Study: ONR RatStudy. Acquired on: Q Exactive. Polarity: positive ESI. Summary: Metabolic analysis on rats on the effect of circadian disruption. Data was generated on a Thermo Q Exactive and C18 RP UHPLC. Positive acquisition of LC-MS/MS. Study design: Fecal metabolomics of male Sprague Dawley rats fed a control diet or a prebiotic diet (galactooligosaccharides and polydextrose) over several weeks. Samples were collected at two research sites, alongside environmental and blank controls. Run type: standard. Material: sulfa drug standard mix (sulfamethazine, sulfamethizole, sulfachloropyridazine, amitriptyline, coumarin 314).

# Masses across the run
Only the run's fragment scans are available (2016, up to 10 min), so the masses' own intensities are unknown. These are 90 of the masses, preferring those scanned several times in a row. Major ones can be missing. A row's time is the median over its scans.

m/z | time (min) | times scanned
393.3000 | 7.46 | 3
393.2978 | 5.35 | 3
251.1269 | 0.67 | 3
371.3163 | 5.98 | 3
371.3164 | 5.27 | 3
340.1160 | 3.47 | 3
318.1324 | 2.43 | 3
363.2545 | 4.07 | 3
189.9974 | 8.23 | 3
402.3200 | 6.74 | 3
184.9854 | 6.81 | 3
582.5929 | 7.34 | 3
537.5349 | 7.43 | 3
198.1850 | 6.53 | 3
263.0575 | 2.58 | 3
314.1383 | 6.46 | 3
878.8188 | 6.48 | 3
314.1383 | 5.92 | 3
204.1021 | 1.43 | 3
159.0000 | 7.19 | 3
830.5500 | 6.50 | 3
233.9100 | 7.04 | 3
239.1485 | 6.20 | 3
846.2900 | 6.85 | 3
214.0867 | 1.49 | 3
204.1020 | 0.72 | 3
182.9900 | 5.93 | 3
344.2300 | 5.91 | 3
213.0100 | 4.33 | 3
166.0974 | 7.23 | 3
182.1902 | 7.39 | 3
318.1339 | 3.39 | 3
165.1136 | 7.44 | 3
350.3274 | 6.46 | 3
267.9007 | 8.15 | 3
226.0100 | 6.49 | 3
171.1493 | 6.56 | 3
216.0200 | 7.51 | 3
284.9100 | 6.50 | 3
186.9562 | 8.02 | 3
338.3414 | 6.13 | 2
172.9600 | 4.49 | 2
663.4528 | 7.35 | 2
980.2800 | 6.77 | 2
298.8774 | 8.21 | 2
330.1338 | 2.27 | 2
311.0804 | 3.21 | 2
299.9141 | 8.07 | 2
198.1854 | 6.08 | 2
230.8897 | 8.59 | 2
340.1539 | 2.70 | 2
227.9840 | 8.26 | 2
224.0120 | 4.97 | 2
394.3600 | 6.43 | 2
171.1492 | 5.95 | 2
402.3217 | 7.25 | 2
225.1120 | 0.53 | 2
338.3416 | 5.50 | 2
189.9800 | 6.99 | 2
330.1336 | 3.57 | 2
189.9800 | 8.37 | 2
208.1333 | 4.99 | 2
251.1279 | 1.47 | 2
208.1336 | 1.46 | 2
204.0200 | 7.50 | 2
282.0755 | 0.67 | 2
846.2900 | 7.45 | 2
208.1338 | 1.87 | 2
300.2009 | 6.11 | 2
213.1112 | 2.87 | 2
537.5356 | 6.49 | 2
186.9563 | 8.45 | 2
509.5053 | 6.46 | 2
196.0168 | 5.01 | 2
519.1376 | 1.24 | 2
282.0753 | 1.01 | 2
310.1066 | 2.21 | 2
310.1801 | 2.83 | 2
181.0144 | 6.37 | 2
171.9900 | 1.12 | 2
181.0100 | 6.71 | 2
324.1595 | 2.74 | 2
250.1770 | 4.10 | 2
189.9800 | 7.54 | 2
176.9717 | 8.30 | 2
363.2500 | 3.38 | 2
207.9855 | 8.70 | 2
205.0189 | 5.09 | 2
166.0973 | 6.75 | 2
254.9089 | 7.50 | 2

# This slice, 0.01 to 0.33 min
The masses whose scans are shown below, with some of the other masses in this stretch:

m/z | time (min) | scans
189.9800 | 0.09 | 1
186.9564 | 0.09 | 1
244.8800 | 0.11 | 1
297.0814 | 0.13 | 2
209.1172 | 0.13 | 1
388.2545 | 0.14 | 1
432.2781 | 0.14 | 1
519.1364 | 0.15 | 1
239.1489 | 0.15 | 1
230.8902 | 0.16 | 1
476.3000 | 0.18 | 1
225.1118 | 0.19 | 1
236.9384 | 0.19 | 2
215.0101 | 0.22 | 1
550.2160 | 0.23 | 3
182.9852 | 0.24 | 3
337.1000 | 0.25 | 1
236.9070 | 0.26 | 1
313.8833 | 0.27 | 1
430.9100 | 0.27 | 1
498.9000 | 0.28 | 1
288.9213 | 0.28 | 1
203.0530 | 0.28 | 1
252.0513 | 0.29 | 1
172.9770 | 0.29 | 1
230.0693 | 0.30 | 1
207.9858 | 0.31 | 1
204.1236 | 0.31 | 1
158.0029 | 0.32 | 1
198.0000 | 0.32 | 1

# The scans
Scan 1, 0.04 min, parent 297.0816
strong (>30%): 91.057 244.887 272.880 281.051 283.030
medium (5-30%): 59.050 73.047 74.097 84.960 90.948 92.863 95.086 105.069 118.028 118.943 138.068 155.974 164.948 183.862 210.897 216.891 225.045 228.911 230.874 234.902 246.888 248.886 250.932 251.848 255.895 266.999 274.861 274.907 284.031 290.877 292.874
Reads as metal adduct ion. A better scan would help confirm this. (p = 0.71)

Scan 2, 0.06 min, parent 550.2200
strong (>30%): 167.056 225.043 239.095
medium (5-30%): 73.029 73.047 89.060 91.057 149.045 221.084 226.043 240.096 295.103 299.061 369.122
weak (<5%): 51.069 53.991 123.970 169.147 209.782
Reads as siloxane background ion. (p = 0.95)

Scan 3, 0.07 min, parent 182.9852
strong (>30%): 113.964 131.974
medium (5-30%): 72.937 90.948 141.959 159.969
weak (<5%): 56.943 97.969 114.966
Reads as inorganic or metal-containing ion. (p = 0.80)

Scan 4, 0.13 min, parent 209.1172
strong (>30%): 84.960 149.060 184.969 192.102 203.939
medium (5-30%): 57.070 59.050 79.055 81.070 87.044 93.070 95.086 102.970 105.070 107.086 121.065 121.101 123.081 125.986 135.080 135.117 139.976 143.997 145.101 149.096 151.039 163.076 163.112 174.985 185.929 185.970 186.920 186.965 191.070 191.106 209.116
C12H17O3+; most likely C12H16O3 as [M+H]+. No structure assigned.

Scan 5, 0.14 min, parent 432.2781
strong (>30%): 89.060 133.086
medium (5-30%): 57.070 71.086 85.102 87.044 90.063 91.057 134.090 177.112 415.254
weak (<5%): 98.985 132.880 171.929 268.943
[M+NH4]+ of C18H38O10, probably Nonaethylene glycol, OCCOCCOCCOCCOCCOCCOCCOCCOCCO. (p = 0.85). Likely class: Organooxygen compounds.
Annotated peaks: 57.070 C4H9+; 71.086 C5H11+; 85.102 C6H13+; 87.044 C4H7O2+; 89.060 C4H9O2+ (piece *CCOCCO); 133.086 C6H13O3+ (piece *CCOCCOCCO); 177.112 C8H17O4+ (piece *CCOCCOCCOCCO); 415.254 C18H39O10+
Chance of each structure for C18H38O10 [M+NH4]+: Nonaethylene glycol, OCCOCCOCCOCCOCCOCCOCCOCCOCCO (0.85); other (0.15)

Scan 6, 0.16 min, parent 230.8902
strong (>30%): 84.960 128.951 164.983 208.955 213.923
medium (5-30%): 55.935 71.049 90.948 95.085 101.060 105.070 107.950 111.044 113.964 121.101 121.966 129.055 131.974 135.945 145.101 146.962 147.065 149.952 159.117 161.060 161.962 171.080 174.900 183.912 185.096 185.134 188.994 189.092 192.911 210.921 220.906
Reads as inorganic or metal-containing ion. (p = 0.80)

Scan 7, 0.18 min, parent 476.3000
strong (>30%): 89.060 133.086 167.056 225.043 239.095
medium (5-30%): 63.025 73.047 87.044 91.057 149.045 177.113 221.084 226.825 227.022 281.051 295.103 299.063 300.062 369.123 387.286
By mass alone: 89.060 C4H9O2+, 87.044 C4H7O2+. Commonly read as 89.060 (polyethylene glycol unit), though other structures fit. No formula scored well. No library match.

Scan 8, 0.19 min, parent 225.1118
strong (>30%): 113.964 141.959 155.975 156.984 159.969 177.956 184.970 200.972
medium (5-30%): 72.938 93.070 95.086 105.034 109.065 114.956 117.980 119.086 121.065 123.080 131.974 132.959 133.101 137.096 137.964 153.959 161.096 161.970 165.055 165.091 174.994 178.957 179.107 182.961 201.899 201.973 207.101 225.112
Best ion formula, uncertain: C12H17O4+. Another ion of the same compound would help confirm this. Much of the strong signal is not assigned to this ion.

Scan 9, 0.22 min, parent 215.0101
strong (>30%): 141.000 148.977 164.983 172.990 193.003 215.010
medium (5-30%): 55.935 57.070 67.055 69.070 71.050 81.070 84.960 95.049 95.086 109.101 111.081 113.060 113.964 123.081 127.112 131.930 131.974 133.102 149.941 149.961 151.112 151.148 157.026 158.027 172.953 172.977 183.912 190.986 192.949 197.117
By mass alone: 67.055 C5H7+. No formula scored well. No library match.

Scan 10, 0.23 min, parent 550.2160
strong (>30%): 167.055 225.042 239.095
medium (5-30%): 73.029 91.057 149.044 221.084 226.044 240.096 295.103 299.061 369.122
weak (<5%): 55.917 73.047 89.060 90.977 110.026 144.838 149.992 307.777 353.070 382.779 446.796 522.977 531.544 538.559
Reads as siloxane background ion. (p = 0.95)

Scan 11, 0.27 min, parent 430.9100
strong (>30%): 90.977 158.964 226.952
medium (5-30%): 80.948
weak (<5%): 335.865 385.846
Reads as salt cluster ion. (p = 0.80)

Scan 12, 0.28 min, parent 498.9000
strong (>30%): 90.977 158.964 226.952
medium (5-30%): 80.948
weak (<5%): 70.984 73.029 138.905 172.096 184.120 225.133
Reads as salt cluster ion. (p = 0.96)

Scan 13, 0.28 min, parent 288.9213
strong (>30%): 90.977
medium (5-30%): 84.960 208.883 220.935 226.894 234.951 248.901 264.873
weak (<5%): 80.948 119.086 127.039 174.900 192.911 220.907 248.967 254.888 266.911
Reads as inorganic or metal-containing ion. (p = 0.80)

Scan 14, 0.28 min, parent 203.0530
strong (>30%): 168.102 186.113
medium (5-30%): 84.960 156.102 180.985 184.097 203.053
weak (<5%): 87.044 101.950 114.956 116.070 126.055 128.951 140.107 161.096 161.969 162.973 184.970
Best ion formula, uncertain: C6H12NaO6+. The call may need more than this one scan. Much of the strong signal is not assigned to this ion.

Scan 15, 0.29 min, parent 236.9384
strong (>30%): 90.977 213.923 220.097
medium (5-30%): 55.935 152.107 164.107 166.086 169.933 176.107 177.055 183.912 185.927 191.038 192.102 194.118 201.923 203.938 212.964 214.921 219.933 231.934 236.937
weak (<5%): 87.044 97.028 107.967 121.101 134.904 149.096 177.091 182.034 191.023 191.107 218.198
Reads as inorganic or metal-containing ion. A better scan would help confirm this. (p = 0.78)

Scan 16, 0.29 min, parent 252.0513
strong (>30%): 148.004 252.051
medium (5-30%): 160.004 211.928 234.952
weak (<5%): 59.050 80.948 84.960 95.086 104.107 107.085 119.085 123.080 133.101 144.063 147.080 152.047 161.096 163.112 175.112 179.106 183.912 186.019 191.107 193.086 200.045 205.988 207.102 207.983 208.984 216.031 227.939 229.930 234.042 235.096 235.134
Best ion formula, uncertain: C6H15NNaO6S+. (p = 0.59).
Annotated peaks: 59.050 C3H7O+; 104.107 C5H14NO+; 148.004 C2H7NNaO3S+; 160.004 C3H7NNaO3S+; 234.042 C6H13NNaO5S+; 252.051 precursor
Chance of each structure for C6H15NO6S [M+Na]+: TES, O=S(=O)(O)CCNC(CO)(CO)CO (0.43); other (0.57)

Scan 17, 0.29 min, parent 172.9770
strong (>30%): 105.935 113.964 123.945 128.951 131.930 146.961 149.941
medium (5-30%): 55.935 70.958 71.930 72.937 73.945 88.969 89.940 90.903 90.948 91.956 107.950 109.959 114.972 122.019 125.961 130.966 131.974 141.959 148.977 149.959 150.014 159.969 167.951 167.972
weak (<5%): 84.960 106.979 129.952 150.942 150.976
Reads as inorganic or metal-containing ion. (p = 0.80)

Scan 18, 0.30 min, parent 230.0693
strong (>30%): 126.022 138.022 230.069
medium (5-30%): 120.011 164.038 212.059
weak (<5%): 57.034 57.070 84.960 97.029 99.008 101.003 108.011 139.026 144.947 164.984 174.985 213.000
Level 2: TES | C6H15NO6S | [M+H]+ | O=S(=O)(O)CCNC(CO)(CO)CO A positional isomer or stereoisomer could give the same spectrum.
Annotated peaks: 57.034 C3H5O+; 108.011 C2H6NO2S+; 120.011 C3H6NO2S+; 126.022 C2H8NO3S+; 138.022 C3H8NO3S+; 164.038 C5H10NO3S+; 212.059 C6H14NO5S+; 230.069 precursor

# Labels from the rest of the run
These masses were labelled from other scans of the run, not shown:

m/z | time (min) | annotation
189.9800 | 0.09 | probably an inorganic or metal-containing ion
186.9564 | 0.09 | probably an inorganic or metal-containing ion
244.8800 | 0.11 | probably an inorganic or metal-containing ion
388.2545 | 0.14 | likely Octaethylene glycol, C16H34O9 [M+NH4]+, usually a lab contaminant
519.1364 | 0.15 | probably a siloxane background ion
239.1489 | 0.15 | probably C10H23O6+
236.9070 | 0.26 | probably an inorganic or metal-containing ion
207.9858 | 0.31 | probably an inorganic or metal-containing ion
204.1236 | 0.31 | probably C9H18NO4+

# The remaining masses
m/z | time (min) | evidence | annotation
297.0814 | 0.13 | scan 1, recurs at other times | probably a metal adduct ion (perhaps background, or a peak's tail)
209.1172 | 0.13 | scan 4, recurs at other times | probably C12H16O3 [M+H]+ (perhaps background, or a peak's tail)
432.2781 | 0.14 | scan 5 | likely Nonaethylene glycol, C18H38O10 [M+NH4]+, usually a lab contaminant
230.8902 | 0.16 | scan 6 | probably an inorganic or metal-containing ion
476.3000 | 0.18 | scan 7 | unknown
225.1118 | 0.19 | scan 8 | tentatively C12H17O4+ (the spectrum may be mixed)
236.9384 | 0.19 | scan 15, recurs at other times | probably an inorganic or metal-containing ion (perhaps background, or a peak's tail)
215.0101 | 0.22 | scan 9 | unknown
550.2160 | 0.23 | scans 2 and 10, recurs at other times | probably a siloxane background ion (perhaps background, or a peak's tail)
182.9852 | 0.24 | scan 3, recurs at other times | probably an inorganic or metal-containing ion (perhaps background, or a peak's tail)
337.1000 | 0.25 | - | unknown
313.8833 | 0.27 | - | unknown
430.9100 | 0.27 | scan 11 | probably a salt cluster ion
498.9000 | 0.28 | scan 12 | probably a salt cluster ion
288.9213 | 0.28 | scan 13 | probably an inorganic or metal-containing ion
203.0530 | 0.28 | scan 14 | tentatively C6H12NaO6+ (the spectrum may be mixed)
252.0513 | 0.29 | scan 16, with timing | probably [M+Na]+ of the molecule that gives 230.0693 (putatively TES), usually a lab contaminant
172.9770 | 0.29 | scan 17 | probably an inorganic or metal-containing ion
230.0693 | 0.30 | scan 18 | putatively TES, C6H15NO6S [M+H]+, usually a lab contaminant
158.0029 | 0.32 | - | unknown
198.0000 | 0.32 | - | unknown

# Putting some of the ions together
- At 0.30 min, 2 masses probably come from one molecule, putatively TES (C6H15NO6S), usually a lab contaminant: 230.0693 [M+H]+ and 252.0513 [M+Na]+.